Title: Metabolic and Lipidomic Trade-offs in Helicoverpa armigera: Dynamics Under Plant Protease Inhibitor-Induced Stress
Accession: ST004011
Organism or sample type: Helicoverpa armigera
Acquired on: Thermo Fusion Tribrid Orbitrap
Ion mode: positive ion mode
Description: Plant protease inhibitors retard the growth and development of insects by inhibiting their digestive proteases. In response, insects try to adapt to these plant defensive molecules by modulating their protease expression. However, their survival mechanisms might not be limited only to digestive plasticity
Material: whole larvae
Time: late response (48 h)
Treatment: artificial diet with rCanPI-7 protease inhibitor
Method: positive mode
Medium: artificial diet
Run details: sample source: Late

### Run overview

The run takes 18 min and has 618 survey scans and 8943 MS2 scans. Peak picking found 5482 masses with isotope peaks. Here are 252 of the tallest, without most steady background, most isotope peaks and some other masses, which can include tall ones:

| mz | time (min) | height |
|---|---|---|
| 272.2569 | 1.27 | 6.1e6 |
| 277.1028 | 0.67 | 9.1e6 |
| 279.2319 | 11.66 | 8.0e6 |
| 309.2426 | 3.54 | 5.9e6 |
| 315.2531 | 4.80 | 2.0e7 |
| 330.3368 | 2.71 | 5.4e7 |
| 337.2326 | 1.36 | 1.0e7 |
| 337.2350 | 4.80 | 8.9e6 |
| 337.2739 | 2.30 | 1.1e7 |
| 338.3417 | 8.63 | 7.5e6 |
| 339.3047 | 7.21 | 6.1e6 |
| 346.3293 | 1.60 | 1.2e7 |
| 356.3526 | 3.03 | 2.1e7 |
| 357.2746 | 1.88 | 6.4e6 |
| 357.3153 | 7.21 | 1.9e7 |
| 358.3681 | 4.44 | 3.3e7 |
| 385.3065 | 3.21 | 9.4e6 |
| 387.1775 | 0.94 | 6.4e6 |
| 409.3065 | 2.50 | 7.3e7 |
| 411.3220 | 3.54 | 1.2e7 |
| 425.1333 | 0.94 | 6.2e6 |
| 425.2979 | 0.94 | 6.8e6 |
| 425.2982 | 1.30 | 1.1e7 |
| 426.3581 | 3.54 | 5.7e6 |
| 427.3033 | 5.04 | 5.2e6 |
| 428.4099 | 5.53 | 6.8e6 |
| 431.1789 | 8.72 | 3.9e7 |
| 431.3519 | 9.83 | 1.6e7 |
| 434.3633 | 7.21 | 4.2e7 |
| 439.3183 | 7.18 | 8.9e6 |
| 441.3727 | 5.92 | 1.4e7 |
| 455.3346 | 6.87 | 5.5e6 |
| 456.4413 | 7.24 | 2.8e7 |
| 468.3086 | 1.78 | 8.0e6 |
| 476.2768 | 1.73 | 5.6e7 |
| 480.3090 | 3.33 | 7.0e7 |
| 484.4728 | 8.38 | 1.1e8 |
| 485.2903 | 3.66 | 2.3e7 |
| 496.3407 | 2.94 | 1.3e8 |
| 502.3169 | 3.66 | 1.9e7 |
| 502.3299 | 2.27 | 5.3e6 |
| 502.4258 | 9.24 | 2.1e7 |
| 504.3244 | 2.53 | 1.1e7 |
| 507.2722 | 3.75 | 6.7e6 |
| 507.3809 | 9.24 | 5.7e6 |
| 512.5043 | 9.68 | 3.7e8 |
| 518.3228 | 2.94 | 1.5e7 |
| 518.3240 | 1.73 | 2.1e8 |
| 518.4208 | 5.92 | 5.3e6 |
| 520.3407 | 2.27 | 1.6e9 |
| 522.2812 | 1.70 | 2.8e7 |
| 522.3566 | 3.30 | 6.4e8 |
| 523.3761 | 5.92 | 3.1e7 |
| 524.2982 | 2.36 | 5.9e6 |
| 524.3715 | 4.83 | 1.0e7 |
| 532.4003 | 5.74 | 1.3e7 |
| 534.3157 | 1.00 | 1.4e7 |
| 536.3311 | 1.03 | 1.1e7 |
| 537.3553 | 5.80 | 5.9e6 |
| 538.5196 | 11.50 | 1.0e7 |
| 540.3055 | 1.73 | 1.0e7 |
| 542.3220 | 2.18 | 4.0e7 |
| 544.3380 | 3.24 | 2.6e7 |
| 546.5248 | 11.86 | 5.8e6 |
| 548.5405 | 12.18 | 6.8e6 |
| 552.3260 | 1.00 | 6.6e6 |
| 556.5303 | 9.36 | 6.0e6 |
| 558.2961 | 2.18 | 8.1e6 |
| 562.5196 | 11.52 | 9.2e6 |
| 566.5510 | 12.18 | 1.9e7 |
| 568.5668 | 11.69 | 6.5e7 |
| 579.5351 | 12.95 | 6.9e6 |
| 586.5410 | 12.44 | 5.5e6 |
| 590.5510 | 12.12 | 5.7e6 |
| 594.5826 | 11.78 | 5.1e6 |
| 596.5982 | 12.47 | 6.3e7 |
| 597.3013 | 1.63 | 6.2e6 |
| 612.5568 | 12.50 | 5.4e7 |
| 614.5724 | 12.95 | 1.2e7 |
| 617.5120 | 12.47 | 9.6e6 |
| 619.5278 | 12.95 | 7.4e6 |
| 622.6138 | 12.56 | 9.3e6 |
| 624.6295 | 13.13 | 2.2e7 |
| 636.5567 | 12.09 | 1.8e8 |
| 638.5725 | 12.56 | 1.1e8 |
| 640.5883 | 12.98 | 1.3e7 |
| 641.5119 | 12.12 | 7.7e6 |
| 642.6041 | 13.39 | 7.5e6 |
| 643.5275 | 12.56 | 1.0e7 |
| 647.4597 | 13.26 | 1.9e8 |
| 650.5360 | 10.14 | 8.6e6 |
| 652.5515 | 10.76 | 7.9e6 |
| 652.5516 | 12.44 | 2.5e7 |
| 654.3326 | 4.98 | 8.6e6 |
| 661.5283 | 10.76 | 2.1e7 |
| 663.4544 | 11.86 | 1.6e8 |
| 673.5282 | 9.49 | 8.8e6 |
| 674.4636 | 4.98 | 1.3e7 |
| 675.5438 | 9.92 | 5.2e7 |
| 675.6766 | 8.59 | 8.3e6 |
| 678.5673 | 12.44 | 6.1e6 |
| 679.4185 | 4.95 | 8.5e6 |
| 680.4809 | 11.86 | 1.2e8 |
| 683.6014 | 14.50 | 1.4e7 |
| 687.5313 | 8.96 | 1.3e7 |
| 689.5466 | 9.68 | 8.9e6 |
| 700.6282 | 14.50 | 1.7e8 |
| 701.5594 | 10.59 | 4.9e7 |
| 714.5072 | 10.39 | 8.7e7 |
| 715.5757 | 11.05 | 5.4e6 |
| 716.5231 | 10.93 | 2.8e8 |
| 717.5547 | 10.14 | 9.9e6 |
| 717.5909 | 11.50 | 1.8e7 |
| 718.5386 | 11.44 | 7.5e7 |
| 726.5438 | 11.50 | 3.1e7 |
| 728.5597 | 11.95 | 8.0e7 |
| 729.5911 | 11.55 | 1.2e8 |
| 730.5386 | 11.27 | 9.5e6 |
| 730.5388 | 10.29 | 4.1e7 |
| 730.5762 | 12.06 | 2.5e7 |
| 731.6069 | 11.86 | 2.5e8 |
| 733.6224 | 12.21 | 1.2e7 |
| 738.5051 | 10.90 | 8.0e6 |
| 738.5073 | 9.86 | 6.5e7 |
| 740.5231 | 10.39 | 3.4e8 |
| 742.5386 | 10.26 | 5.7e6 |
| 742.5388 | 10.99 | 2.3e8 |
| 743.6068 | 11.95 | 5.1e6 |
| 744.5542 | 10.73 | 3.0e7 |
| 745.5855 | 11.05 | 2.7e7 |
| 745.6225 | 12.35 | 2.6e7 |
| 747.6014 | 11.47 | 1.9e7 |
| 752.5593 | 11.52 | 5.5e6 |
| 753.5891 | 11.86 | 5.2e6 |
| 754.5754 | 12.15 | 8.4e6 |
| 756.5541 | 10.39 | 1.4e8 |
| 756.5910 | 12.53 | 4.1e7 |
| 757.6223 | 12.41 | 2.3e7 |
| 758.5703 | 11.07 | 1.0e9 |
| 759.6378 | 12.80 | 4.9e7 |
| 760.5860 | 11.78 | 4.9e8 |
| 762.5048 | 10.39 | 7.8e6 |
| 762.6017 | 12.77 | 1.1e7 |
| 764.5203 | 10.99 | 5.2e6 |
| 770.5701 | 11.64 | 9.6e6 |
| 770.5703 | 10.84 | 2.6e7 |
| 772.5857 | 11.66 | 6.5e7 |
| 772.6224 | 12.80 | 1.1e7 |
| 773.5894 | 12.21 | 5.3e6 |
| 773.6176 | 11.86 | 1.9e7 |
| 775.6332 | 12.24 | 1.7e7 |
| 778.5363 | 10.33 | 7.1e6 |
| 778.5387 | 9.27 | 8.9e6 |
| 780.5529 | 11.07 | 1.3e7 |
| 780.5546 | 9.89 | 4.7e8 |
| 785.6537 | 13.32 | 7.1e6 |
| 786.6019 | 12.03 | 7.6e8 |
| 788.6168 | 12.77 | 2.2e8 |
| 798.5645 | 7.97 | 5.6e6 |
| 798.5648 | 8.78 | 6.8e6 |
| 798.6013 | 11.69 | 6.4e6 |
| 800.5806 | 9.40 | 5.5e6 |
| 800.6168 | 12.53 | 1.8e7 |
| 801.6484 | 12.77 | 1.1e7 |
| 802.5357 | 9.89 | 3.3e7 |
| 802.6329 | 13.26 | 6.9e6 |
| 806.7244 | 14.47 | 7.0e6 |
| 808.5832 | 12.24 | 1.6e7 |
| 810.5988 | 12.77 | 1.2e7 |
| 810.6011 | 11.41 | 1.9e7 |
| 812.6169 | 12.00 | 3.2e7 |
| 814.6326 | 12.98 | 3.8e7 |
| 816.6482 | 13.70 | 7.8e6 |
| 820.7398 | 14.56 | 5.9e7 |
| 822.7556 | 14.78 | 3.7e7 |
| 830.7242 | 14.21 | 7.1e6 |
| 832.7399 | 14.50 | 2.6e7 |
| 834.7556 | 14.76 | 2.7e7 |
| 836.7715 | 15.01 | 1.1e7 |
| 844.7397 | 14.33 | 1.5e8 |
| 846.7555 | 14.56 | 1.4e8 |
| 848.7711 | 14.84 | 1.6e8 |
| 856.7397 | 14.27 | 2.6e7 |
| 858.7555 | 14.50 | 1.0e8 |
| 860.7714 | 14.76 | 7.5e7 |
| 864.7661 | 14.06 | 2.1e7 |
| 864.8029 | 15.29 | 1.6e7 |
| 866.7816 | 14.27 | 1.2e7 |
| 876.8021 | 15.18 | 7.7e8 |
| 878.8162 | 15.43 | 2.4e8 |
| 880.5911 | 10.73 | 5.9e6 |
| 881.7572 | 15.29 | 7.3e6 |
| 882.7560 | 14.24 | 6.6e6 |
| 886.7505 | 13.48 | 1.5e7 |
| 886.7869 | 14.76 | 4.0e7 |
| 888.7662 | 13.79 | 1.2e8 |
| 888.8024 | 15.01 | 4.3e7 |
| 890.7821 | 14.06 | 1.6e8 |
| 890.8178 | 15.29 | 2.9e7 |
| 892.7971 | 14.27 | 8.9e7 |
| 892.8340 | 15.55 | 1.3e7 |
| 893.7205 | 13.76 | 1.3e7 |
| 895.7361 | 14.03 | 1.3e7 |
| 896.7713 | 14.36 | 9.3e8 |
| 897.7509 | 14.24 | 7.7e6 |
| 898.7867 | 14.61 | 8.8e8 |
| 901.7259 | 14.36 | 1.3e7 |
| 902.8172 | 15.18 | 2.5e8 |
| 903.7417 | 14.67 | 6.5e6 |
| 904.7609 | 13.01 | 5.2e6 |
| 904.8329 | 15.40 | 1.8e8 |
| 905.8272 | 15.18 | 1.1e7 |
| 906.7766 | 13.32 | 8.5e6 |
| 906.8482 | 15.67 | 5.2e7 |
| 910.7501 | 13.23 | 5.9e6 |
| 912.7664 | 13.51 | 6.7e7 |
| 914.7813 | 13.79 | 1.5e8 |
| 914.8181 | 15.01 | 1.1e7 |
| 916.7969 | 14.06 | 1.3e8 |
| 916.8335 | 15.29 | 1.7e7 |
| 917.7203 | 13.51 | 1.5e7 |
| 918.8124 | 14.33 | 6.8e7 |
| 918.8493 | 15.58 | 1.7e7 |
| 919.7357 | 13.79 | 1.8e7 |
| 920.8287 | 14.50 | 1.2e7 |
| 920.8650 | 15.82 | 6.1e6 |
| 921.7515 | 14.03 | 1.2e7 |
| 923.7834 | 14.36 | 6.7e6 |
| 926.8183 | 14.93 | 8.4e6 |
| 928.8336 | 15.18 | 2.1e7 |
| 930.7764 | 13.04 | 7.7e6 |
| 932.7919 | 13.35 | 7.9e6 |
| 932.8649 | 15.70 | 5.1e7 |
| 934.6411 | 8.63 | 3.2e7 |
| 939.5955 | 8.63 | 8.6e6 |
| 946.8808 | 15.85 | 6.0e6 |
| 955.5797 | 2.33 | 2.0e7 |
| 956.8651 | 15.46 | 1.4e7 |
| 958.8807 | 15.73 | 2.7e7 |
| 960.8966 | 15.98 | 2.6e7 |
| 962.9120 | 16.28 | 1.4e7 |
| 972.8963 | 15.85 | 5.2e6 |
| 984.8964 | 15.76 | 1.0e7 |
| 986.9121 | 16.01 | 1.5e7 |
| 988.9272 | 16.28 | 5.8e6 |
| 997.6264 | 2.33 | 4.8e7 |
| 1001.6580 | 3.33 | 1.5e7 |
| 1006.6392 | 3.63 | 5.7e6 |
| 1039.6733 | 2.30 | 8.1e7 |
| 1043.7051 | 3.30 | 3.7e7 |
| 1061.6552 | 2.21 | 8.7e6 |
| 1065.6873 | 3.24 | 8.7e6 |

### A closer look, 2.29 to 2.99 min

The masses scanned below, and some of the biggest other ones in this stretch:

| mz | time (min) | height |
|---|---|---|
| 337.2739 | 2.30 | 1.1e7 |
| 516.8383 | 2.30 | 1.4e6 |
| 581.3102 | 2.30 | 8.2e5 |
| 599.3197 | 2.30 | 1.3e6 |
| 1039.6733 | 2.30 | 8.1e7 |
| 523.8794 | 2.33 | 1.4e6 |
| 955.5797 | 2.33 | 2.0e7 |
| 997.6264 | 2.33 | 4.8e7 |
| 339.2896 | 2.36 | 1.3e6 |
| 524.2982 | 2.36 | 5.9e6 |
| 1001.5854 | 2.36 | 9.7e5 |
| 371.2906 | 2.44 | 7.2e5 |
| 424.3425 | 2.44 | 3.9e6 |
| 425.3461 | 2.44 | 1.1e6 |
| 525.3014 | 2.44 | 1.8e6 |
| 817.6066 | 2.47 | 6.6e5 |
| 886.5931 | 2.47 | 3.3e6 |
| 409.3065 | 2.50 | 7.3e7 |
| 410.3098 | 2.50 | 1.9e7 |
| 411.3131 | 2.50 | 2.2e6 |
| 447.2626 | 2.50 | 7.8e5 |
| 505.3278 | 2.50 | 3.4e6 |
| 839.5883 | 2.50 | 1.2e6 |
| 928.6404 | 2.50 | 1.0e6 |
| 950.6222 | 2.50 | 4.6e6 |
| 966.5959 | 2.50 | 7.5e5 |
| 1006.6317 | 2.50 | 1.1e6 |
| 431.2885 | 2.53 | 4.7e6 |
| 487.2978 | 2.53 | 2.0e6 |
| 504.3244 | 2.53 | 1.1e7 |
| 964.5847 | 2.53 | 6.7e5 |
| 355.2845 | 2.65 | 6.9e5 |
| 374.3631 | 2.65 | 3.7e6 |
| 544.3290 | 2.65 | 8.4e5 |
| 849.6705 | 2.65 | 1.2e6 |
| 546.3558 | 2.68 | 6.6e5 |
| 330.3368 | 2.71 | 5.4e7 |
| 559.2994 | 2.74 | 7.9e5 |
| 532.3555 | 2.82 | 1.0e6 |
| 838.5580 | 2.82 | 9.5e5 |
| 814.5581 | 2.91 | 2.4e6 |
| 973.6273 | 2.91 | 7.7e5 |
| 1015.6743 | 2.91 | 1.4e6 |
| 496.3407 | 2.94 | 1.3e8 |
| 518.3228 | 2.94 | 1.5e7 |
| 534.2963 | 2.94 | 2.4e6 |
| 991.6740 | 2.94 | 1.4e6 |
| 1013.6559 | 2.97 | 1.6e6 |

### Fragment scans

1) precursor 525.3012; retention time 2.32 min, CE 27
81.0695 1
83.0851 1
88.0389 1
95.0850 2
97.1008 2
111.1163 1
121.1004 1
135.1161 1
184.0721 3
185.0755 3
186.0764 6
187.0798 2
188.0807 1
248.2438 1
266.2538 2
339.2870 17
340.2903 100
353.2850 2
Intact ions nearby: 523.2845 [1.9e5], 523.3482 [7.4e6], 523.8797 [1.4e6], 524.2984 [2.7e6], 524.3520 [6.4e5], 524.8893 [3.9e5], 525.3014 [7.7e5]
The ion is C24H47NO9P+. The selected precursor is its M+1 isotope peak.

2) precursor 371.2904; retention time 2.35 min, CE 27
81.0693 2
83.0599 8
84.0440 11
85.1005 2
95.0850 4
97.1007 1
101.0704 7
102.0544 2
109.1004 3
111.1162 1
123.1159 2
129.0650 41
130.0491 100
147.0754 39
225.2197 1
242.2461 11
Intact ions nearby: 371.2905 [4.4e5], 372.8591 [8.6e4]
C20H39N2O4+; most likely C20H38N2O4 as [M+H]+. No structure assigned. Estimated probability 0.99. Likely class: Carboxylic acids and derivatives.
Peak formulas, by exact mass: 83.0599 C4H7N2+; 84.0440 C4H6NO+; 101.0704 C4H9N2O+; 129.0650 C5H9N2O2+; 130.0491 C5H8NO3+; 147.0754 C5H11N2O3+; 242.2461 C15H32NO+ (C5H7NO3 lost)
Structure candidates for C20H38N2O4 [M+H]+, most likely first: 5-amino-5-oxo-2-(pentadecanoylamino)pentanoic acid, CCCCCCCCCCCCCCC(=O)NC(CCC(N)=O)C(=O)O (in silico), p=9%; not listed, p=91%

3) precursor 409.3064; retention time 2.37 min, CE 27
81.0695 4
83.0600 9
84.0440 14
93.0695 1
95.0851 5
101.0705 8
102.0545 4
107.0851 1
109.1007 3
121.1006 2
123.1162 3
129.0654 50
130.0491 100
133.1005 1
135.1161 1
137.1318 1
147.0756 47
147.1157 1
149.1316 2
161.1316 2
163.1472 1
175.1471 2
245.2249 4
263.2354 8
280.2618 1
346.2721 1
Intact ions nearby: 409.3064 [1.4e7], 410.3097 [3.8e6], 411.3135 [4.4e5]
C23H41N2O4+; most likely C23H40N2O4 as [M+H]+. No structure assigned. Estimated probability 0.92. Likely class: Carboxylic acids and derivatives.
Peak formulas, by exact mass: 81.0695 C6H9+; 83.0600 C4H7N2+; 84.0440 C4H6NO+; 95.0851 C7H11+; 101.0705 C4H9N2O+; 102.0545 C4H8NO2+; 129.0654 C5H9N2O2+; 130.0491 C5H8NO3+; 147.0756 C5H11N2O3+; 263.2354 C18H31O+ (C5H10N2O3 lost)

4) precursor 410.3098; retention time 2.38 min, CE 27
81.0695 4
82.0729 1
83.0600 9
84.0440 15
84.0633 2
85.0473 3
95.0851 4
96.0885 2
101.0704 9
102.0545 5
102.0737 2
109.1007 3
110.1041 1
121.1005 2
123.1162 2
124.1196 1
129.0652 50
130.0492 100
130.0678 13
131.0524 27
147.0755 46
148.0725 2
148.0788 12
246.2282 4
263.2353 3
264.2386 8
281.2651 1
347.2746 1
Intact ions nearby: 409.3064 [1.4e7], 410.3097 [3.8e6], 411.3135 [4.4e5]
A weak lead: FA 18:2 amide of glutamine, C23H40N2O4, [M+H]+. The selected precursor is its M+1 isotope peak. Estimated probability 0.51.

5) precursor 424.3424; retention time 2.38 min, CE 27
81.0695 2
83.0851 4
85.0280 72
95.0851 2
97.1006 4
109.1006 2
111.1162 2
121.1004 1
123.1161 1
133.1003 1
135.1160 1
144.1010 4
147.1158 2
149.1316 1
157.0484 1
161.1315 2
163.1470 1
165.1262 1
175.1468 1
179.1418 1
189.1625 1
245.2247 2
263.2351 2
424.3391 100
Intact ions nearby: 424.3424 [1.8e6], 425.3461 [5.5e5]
The ion is C25H46NO4+. Estimated probability 1.00. Likely class: Fatty Acyls.
Peak formulas, by exact mass: 83.0851 C6H11+; 85.0280 C4H5O2+; 97.1006 C7H13+; 144.1010 C7H14NO2+; 424.3391 C25H46NO4+ precursor

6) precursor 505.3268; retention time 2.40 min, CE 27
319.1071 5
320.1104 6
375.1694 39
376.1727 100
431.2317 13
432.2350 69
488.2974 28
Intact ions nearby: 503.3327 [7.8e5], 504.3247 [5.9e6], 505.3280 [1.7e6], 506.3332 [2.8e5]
Best ion formula, uncertain: C29H47NO4P+. The selected precursor is its M+1 isotope peak.

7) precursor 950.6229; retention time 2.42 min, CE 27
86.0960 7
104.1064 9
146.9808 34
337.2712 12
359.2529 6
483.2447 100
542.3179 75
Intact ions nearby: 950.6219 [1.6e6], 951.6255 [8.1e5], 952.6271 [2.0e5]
By mass alone: 104.1064 C5H14NO+, 86.0960 C5H12N+. Formula: undetermined. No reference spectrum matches.

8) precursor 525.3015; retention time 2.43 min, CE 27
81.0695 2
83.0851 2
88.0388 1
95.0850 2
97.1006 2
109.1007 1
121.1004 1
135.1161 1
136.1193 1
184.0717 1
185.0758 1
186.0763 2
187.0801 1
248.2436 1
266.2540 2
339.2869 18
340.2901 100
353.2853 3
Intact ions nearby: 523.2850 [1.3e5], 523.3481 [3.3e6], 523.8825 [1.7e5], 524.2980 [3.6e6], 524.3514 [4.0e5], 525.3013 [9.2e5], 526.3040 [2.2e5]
The ion is C24H47NO9P+. The selected precursor is its M+1 isotope peak.

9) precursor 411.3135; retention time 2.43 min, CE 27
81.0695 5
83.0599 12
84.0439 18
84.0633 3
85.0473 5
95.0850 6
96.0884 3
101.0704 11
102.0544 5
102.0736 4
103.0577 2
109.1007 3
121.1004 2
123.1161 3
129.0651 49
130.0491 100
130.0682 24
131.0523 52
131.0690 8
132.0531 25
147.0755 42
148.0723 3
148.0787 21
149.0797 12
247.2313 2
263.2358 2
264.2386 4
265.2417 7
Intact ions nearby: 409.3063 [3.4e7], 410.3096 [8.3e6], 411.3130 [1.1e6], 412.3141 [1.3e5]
Best ion formula, uncertain: C23H41N2O4+. The selected precursor is its M+2 isotope peak. Estimated probability 0.68.

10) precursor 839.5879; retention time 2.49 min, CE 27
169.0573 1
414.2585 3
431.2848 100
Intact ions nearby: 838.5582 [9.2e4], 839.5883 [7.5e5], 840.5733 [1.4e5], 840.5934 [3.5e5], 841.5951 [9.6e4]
Comes out with scan 3, and the two masses fit one molecule, C23H40N2O4, as [M+H]+ there and [2M+Na]+ here. A weak lead: FA 18:2 amide of glutamine, C23H40N2O4, [2M+Na]+. This ion alone may not settle the call. Estimated probability 0.50.

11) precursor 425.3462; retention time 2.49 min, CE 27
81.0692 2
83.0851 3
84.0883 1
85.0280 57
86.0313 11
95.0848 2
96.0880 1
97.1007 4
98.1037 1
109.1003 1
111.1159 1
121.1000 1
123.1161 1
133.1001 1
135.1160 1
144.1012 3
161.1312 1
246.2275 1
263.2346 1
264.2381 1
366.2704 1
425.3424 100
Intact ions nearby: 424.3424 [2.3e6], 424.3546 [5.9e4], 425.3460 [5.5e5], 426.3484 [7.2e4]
The ion is C25H46NO4+. The selected precursor is its M+1 isotope peak. Estimated probability 0.97.

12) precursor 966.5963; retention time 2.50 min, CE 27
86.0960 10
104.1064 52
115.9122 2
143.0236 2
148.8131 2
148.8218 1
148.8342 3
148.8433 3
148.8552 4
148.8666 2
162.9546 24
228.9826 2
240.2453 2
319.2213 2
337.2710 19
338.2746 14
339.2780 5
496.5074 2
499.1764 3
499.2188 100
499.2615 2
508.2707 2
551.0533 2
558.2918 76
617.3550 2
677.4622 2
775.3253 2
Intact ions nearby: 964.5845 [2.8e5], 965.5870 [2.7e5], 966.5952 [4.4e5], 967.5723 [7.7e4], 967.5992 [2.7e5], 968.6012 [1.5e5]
By mass alone: 104.1064 C5H14NO+, 86.0960 C5H12N+. Formula: undetermined. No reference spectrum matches.

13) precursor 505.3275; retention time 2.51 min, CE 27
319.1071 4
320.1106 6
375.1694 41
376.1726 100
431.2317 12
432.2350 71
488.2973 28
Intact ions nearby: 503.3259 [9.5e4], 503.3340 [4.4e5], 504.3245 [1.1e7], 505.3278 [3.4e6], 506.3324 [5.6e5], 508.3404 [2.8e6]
Best ion formula, uncertain: C29H47NO4P+. The selected precursor is its M+1 isotope peak.

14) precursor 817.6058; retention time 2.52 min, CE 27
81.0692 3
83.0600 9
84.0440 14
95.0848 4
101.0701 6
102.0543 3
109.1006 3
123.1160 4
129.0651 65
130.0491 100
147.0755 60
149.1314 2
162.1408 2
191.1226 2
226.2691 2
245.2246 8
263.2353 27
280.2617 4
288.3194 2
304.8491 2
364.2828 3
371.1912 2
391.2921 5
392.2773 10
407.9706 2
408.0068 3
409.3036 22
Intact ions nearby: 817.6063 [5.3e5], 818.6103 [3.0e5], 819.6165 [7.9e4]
Elutes with scan 10, and together they fit one molecule, C23H40N2O4, as [2M+Na]+ there and [2M+H]+ here. So this ion is probably C46H81N4O8+.
Peak formulas, by exact mass: 83.0600 C4H7N2+; 84.0440 C4H6NO+; 101.0701 C4H9N2O+; 129.0651 C5H9N2O2+; 130.0491 C5H8NO3+; 147.0755 C5H11N2O3+; 245.2246 C18H29+; 263.2353 C18H31O+; 391.2921 C23H39N2O3+; 392.2773 C23H38NO4+; 409.3036 C23H41N2O4+

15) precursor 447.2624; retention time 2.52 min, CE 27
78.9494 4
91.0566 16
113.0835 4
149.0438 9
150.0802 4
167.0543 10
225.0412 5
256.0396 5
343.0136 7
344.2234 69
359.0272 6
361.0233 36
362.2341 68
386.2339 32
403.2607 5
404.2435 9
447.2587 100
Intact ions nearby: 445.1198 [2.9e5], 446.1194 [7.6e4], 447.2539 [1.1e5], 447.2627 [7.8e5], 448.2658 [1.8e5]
Elutes with scan 10, and the two masses fit one molecule, C23H40N2O4, as [2M+Na]+ there and [M+K]+ here. That would make the ion C23H40KN2O4+.

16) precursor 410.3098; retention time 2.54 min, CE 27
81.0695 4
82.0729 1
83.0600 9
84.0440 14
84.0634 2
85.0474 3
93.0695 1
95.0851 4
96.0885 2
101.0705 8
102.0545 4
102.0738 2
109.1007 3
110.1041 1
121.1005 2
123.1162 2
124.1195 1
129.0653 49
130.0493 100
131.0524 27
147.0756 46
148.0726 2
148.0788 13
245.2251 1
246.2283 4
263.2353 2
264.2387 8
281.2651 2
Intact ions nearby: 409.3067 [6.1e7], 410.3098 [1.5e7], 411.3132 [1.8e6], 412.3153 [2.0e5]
A weak lead: FA 18:2 amide of glutamine, C23H40N2O4, [M+H]+. The selected precursor is its M+1 isotope peak. Estimated probability 0.51.

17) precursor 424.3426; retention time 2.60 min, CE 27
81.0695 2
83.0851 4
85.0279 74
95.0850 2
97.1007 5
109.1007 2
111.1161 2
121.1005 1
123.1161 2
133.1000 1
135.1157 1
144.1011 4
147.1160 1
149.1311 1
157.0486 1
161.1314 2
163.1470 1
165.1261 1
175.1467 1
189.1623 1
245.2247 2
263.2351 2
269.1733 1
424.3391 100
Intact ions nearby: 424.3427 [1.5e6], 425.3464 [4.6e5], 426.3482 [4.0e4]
The ion is C25H46NO4+. Estimated probability 1.00. Likely class: Fatty Acyls.
Peak formulas, by exact mass: 83.0851 C6H11+; 85.0279 C4H5O2+; 97.1007 C7H13+; 144.1011 C7H14NO2+; 424.3391 C25H46NO4+ precursor

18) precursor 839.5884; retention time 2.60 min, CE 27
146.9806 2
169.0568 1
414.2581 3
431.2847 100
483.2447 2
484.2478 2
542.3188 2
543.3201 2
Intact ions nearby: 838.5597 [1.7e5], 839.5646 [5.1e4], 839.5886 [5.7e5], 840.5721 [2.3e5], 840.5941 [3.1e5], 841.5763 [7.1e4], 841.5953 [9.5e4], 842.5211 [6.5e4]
This mass peaks at the same time as that of scan 3, and the two masses fit one molecule, C23H40N2O4, as [M+H]+ there and [2M+Na]+ here. The ion is then C46H80N4NaO8+.

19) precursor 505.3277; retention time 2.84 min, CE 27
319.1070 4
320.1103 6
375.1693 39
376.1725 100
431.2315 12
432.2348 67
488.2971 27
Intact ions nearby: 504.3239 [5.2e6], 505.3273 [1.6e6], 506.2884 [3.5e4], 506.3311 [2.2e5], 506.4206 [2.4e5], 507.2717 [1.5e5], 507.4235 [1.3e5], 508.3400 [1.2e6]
Best ion formula, uncertain: C29H47NO4P+. The selected precursor is its M+1 isotope peak.

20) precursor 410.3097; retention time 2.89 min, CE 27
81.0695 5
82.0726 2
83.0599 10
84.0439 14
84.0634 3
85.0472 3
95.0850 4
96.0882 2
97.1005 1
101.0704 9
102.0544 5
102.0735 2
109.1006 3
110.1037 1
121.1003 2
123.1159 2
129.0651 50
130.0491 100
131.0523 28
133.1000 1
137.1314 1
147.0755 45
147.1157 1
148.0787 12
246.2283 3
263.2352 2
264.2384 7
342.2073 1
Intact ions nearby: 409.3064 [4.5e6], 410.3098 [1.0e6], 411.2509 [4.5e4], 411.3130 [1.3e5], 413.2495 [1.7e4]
A weak lead: FA 18:2 amide of glutamine, C23H40N2O4, [M+H]+. The selected precursor is its M+1 isotope peak. Estimated probability 0.50.

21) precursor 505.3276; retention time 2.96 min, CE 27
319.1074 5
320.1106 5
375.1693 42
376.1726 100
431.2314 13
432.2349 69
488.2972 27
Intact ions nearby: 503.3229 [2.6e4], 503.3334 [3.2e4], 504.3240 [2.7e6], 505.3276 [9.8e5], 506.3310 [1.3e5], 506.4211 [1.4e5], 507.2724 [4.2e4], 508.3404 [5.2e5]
Best ion formula, uncertain: C29H47NO4P+. The selected precursor is its M+1 isotope peak.

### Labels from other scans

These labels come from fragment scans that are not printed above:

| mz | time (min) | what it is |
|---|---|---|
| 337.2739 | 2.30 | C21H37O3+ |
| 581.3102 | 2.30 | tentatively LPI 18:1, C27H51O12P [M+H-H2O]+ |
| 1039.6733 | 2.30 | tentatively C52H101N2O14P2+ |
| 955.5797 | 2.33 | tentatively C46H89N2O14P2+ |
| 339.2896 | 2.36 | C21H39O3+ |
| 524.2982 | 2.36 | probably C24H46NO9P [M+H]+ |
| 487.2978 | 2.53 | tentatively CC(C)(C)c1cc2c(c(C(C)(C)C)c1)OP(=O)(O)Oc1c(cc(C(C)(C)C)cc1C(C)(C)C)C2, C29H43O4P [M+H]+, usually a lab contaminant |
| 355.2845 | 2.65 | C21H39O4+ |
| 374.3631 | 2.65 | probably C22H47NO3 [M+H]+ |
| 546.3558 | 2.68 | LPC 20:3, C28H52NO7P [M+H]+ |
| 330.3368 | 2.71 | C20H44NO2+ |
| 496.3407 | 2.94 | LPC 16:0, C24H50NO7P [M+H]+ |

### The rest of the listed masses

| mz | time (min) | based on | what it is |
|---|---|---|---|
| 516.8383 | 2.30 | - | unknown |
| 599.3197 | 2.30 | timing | probably [M+H]+ of the molecule that gives 581.3102 (tentatively LPI 18:1) |
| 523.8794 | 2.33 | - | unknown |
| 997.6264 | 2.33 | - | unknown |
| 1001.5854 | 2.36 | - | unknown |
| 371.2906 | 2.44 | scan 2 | probably C20H38N2O4 [M+H]+ |
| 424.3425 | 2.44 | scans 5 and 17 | C25H46NO4+ |
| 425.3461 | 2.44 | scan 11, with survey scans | probably an isotope peak of 424.3425 |
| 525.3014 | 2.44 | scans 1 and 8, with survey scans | probably an isotope peak of 524.2982 |
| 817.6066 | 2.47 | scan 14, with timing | probably [2M+H]+ of the molecule that gives 839.5883 (tentatively FA 18:2 amide of glutamine) |
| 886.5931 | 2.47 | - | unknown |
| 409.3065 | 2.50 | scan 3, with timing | probably [M+H]+ of the molecule that gives 839.5883 (tentatively FA 18:2 amide of glutamine) |
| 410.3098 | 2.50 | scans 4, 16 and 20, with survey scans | probably an isotope peak of 409.3065 |
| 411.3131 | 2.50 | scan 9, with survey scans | probably an isotope peak of 409.3065 |
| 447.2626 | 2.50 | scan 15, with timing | probably [M+K]+ of the molecule that gives 839.5883 (tentatively FA 18:2 amide of glutamine) |
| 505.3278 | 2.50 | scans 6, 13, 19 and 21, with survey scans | probably an isotope peak of 504.3244 |
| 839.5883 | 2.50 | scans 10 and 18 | tentatively FA 18:2 amide of glutamine, C23H40N2O4 [2M+Na]+ |
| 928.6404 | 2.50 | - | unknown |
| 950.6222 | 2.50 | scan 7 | unknown |
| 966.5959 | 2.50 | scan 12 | unknown |
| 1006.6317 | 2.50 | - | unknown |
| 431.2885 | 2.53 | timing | probably [M+Na]+ of the molecule that gives 839.5883 (tentatively FA 18:2 amide of glutamine) |
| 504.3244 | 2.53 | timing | probably [M+NH4]+ of the molecule that gives 487.2978 (C29H43O4P), usually a lab contaminant |
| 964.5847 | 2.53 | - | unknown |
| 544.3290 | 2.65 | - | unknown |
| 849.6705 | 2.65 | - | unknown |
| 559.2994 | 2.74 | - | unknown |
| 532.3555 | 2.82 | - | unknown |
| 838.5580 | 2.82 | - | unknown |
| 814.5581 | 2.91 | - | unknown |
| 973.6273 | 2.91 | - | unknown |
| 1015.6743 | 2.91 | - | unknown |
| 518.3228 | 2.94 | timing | probably [M+Na]+ of the molecule that gives 496.3407 (LPC 16:0) |
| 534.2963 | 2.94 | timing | probably [M+K]+ of the molecule that gives 496.3407 (LPC 16:0) |
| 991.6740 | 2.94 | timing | probably [2M+H]+ of the molecule that gives 496.3407 (LPC 16:0) |
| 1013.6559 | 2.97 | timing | probably [2M+Na]+ of the molecule that gives 496.3407 (LPC 16:0) |

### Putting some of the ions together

- At 2.30 min, 2 masses probably come from one molecule, tentatively LPI 18:1 (C27H51O12P): 581.3102 [M+H-H2O]+ and 599.3197 [M+H]+.
- At 2.50 min, 5 masses probably come from one molecule, tentatively FA 18:2 amide of glutamine (C23H40N2O4): 839.5883 [2M+Na]+, 409.3065 [M+H]+, 431.2885 [M+Na]+, 447.2626 [M+K]+ and 817.6066 [2M+H]+.
- At 2.53 min, 2 masses probably come from one molecule, tentatively CC(C)(C)c1cc2c(c(C(C)(C)C)c1)OP(=O)(O)Oc1c(cc(C(C)(C)C)cc1C(C)(C)C)C2 (C29H43O4P), usually a lab contaminant: 487.2978 [M+H]+ and 504.3244 [M+NH4]+.
- At 2.94 min, 5 masses probably come from one molecule, LPC 16:0 (C24H50NO7P): 496.3407 [M+H]+, 518.3228 [M+Na]+, 534.2963 [M+K]+, 991.6740 [2M+H]+ and 1013.6559 [2M+Na]+.